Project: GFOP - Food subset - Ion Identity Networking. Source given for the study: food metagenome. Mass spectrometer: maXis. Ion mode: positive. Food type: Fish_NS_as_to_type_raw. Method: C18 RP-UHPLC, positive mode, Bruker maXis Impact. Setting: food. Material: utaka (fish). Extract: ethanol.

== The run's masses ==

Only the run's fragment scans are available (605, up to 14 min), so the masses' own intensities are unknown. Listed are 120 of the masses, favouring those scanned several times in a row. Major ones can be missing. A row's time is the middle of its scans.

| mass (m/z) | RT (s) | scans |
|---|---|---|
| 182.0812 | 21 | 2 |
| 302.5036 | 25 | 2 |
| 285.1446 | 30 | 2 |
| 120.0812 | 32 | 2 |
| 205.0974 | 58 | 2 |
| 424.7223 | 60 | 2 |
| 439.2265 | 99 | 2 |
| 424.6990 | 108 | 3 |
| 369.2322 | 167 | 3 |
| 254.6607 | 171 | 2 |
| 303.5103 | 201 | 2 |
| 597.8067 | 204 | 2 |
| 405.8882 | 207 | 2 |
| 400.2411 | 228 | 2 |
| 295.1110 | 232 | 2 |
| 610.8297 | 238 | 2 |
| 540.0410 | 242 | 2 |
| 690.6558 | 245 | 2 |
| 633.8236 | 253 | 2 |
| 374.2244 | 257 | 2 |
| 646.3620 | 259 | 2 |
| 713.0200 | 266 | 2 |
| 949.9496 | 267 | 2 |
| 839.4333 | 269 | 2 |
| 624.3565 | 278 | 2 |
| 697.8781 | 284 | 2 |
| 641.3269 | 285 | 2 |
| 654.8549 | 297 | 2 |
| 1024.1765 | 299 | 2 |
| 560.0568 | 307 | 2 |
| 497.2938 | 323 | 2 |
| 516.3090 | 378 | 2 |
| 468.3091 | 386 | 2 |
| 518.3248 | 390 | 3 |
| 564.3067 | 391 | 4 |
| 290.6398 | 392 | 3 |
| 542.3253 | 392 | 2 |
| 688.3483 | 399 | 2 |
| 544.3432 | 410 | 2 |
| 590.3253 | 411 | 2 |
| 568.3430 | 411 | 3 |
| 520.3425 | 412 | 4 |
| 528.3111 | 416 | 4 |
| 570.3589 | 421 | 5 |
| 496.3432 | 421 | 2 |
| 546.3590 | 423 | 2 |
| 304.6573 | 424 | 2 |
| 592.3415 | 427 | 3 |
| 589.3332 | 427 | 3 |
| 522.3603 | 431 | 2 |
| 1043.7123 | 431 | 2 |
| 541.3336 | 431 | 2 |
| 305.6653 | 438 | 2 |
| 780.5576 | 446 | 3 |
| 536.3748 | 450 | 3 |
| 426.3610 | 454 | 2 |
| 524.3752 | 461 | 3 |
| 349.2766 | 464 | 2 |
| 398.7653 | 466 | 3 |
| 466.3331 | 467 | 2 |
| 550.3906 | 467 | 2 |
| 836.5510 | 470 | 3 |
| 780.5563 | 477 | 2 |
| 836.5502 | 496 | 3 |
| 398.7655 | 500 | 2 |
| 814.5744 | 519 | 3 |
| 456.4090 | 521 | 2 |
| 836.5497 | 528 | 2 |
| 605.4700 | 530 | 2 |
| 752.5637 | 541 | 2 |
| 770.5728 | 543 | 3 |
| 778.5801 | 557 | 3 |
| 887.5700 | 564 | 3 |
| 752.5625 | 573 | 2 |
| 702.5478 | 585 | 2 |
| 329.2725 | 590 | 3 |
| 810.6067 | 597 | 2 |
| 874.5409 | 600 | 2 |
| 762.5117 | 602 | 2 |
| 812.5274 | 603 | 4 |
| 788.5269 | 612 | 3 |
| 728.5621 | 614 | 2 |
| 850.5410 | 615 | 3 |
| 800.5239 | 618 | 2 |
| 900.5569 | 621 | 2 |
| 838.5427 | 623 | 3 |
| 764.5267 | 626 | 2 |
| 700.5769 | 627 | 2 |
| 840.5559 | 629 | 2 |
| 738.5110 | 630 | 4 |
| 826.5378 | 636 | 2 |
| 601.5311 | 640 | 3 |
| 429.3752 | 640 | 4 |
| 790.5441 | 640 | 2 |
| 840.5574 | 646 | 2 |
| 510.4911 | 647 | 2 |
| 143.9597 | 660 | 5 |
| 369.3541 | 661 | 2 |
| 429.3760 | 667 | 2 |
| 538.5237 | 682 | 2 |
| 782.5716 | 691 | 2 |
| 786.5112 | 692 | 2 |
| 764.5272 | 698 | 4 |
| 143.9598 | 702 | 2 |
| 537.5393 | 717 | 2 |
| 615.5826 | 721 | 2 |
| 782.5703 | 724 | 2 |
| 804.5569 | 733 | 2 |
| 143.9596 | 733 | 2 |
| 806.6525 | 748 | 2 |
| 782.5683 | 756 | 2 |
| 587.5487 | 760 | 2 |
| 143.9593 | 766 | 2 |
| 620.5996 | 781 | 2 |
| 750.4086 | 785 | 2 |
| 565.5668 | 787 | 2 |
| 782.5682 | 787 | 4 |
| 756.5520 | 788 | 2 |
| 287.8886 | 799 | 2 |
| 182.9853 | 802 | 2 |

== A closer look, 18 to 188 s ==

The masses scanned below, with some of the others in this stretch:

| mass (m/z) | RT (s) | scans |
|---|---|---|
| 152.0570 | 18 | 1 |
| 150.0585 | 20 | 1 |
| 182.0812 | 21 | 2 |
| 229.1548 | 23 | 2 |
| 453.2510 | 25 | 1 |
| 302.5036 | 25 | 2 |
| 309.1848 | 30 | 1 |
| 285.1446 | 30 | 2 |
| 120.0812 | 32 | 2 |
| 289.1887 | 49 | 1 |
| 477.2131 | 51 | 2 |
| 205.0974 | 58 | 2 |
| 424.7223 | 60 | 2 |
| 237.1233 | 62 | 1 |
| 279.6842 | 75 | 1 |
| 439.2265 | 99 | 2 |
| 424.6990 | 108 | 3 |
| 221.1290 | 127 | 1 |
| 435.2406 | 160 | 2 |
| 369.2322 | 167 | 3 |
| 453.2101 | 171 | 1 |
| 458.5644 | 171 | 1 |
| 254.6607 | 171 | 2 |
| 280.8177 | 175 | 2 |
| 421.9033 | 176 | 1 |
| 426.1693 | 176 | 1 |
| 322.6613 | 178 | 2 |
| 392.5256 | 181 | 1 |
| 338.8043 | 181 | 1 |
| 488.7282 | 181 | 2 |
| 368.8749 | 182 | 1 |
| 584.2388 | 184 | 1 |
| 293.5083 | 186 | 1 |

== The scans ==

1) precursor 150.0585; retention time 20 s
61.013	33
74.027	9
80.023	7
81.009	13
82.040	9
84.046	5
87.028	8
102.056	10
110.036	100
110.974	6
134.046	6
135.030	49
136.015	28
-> Tentative composition C5H12NO2S+. Much of the strong signal is not assigned to this ion.

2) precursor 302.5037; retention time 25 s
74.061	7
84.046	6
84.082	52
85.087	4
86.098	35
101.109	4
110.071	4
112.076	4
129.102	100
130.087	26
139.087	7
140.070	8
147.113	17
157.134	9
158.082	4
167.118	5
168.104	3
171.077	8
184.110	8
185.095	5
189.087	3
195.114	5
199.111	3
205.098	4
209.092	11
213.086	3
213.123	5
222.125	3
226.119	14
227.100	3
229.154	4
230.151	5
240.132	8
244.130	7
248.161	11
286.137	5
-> Small ions: 86.098 C5H12N+, 84.082 C5H10N+, 84.046 C4H6NO+, 74.061 C3H8NO+. Commonly read as 86.098 (leucine or isoleucine immonium), 84.082 (lysine or pipecolate immonium), though other structures fit.

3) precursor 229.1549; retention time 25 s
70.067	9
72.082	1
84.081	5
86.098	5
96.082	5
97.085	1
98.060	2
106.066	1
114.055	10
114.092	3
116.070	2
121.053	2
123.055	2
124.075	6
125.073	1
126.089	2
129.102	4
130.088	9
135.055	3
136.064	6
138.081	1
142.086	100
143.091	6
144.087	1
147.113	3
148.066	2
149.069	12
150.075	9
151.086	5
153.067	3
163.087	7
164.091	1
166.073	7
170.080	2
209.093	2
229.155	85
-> Tentatively Tmap, CC(C(=O)N1CCCC1C(=O)[O-])[N+](C)(C)C (C11H21N2O3, [M]+).
Chance of each structure:
- Tmap, CC(C(=O)N1CCCC1C(=O)[O-])[N+](C)(C)C as [M]+: 64%
- C[N+](C)(C)CCC(=O)N1CCCC1C(=O)O as [M]+ (in silico): 3%
- not listed: 33%
Assigned peaks:
- 70.067: C4H8N+
- 84.081: C5H10N+
- 86.098: C5H12N+
- 96.082: C6H10N+
- 114.055: C5H8NO2+
- 124.075: C7H10NO+
- 130.088: C6H12NO2+ (loss of C5H9NO)
- 142.086: C7H12NO2+ (loss of C4H9NO)
- 163.087: C9H11N2O+
- 229.155: C11H21N2O3+ (precursor)

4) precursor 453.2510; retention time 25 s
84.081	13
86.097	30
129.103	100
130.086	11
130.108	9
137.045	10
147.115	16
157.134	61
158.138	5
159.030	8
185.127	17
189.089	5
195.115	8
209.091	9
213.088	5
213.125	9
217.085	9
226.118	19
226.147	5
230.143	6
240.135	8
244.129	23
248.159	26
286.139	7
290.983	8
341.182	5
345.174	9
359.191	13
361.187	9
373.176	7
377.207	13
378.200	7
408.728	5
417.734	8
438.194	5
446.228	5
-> Small ions: 86.097 C5H12N+, 84.081 C5H10N+. Commonly read as 86.097 (leucine or isoleucine immonium), though other structures fit.

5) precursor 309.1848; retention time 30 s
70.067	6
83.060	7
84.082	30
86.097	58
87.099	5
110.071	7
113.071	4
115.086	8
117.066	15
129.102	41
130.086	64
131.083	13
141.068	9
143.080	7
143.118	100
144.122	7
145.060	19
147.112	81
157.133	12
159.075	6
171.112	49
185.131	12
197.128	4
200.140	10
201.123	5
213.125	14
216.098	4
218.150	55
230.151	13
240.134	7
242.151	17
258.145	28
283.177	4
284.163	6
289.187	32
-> Tentative composition C16H25N2O4+. This spectrum alone may not be enough to confirm it.
Assigned peaks:
- 70.067: C4H8N+
- 83.060: C4H7N2+
- 84.082: C5H10N+
- 86.097: C5H12N+
- 115.086: C5H11N2O+
- 117.066: C4H9N2O2+
- 129.102: C6H13N2O+
- 130.086: C6H12NO2+
- 131.083: C5H11N2O2+
- 141.068: C6H9N2O2+
- 143.118: C7H15N2O+
- 145.060: C5H9N2O3+
- 147.112: C6H15N2O2+
- 157.133: C8H17N2O+
- 185.131: C9H17N2O2+
- 197.128: C10H17N2O2+
- 201.123: C9H17N2O3+
- 213.125: C10H17N2O3+ (loss of C6H8O)

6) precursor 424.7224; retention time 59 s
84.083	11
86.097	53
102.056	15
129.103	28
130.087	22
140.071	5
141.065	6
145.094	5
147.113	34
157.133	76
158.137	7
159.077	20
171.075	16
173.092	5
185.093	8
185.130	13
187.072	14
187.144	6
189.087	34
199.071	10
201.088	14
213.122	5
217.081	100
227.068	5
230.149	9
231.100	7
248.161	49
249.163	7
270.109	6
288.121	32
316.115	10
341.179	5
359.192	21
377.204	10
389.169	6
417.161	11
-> Small ions: 147.113 C6H15N2O2+, 102.056 C4H8NO2+, 86.097 C5H12N+, 84.083 C5H10N+. Commonly read as 86.097 (leucine or isoleucine immonium), though other structures fit.

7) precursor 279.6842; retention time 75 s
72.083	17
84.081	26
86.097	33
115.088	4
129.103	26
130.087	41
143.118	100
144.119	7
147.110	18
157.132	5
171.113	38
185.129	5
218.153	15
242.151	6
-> Small ions: 72.083 C4H10N+.

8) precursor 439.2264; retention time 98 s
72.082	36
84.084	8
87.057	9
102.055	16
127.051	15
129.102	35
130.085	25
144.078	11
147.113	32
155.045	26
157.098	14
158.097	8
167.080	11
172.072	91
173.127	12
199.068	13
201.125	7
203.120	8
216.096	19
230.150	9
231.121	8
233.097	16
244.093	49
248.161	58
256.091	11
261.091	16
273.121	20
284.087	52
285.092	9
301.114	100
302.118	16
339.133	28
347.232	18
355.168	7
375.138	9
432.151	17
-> Small ions: 147.113 C6H15N2O2+, 102.055 C4H8NO2+, 87.057 C3H7N2O+, 72.082 C4H10N+.

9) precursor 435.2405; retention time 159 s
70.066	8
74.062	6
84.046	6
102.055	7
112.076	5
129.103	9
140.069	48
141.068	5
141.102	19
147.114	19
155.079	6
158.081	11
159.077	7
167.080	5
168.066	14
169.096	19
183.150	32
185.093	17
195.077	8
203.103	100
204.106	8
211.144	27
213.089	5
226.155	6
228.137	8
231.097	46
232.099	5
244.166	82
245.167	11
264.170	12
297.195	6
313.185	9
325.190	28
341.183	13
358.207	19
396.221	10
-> Reads as magnesium adduct ion (MgC15H38N3O8Na+).

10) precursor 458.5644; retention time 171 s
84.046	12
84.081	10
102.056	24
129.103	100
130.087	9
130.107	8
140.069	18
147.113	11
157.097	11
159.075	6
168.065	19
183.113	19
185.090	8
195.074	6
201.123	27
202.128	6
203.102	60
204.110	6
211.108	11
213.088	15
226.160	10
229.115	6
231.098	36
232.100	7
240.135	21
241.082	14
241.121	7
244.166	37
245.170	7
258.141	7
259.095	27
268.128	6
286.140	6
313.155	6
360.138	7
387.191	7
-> Small ions: 102.056 C4H8NO2+, 84.081 C5H10N+, 84.046 C4H6NO+.

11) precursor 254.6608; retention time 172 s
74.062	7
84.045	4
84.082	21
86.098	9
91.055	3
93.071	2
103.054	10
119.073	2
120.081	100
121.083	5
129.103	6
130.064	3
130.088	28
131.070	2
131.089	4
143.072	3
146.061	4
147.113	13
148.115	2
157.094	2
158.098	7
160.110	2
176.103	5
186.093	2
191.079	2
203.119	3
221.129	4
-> No confident match or formula.

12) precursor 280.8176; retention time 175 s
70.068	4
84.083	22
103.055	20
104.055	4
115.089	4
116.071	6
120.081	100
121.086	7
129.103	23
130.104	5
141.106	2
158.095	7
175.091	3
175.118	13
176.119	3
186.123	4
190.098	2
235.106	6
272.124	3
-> Not annotated.

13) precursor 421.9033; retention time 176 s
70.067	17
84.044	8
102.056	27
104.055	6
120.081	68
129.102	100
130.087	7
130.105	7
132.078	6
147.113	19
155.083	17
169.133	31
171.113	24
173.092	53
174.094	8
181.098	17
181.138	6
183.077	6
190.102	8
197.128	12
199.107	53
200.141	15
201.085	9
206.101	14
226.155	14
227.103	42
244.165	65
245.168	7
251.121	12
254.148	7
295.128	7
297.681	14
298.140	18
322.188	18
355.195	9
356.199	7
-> Small ions: 147.113 C6H15N2O2+, 102.056 C4H8NO2+, 70.067 C4H8N+. Commonly read as 70.067 (proline immonium), though other structures fit.

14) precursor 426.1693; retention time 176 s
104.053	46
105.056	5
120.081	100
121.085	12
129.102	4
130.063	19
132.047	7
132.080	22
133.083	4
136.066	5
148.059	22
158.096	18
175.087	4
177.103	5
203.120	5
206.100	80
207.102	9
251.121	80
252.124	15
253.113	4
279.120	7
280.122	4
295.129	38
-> [M+H]+ of C19H27N3O6S; probably Met-Phe-Glu, CSCCC(N)C(=O)NC(Cc1ccccc1)C(=O)NC(CCC(=O)O)C(=O)O or a near isomer.
Assigned peaks:
- 104.053: C4H10NS+
- 120.081: C8H10N+
- 129.102: C6H13N2O+
- 132.047: C8H6NO+
- 132.080: C9H10N+
- 158.096: C11H12N+
- 175.087: C10H11N2O+
- 177.103: C10H13N2O+
- 203.120: C12H15N2O+
- 253.113: C10H21O5S+
- 279.120: C14H19N2O2S+

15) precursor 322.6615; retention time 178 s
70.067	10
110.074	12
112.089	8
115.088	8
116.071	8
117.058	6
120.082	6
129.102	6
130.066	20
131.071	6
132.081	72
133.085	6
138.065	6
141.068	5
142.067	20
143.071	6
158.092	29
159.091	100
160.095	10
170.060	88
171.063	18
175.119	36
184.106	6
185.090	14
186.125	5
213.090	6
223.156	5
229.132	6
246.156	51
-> Small ions: 116.071 C5H10NO2+, 115.088 C5H11N2O+, 70.067 C4H8N+.

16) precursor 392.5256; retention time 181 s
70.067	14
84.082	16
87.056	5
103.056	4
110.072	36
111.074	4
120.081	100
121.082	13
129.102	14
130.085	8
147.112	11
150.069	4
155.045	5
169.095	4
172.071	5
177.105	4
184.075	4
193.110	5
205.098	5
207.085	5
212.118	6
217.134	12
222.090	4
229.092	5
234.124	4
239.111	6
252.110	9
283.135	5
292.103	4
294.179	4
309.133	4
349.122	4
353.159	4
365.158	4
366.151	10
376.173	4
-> Small ions: 172.071 C6H10N3O3+, 147.112 C6H15N2O2+, 87.056 C3H7N2O+, 84.082 C5H10N+, 70.067 C4H8N+. Commonly read as 84.082 (lysine or pipecolate immonium), though other structures fit.

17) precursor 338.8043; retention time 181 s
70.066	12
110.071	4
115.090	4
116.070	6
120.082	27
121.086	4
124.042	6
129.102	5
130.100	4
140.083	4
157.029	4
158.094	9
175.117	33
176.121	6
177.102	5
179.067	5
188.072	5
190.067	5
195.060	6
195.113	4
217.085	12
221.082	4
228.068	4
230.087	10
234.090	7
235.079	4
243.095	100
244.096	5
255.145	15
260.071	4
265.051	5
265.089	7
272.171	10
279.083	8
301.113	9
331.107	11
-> Small ions: 116.070 C5H10NO2+, 70.066 C4H8N+.

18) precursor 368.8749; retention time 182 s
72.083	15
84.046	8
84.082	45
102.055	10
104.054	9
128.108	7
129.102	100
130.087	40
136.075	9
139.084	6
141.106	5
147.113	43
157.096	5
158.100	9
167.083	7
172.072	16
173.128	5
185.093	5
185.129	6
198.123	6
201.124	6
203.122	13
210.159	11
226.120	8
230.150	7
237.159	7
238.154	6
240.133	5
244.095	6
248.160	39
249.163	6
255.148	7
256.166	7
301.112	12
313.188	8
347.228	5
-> Small ions: 102.055 C4H8NO2+, 84.082 C5H10N+, 84.046 C4H6NO+, 72.083 C4H10N+. Commonly read as 84.082 (lysine or pipecolate immonium), though other structures fit.

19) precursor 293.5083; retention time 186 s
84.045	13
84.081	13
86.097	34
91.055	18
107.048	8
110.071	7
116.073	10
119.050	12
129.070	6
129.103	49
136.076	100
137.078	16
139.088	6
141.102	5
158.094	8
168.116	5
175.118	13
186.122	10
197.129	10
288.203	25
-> Small ions: 86.097 C5H12N+, 84.081 C5H10N+. Commonly read as 86.097 (leucine or isoleucine immonium), though other structures fit.

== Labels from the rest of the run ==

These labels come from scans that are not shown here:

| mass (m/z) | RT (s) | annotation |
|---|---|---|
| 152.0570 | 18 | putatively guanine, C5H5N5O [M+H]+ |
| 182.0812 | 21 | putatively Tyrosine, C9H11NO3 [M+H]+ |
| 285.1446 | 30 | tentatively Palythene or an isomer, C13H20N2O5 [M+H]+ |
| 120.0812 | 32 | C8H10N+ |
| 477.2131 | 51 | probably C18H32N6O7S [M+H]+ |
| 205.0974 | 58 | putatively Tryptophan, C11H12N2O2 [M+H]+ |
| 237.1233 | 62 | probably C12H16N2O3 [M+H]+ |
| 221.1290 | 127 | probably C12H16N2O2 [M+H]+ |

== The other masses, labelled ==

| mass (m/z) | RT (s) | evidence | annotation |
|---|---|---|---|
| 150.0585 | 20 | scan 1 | tentatively C5H12NO2S+ (the spectrum may be mixed) |
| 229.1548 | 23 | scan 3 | tentatively Tmap, C11H21N2O3 [M]+ |
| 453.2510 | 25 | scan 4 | no label |
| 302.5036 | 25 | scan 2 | no label |
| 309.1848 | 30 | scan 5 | tentatively C16H25N2O4+ |
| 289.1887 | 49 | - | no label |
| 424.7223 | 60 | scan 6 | no label |
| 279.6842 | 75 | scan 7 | no label |
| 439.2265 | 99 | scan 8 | no label |
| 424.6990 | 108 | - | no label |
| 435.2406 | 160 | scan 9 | probably a magnesium adduct ion |
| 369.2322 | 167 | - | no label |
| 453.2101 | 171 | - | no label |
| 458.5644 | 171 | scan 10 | no label |
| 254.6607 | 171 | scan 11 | no label |
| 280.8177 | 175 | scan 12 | no label |
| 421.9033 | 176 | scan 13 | no label |
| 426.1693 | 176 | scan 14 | likely Met-Phe-Glu or an isomer, C19H27N3O6S [M+H]+ |
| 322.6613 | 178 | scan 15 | no label |
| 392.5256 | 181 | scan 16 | no label |
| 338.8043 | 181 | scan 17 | no label |
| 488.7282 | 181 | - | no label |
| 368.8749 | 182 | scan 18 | no label |
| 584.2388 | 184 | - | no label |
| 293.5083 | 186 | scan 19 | no label |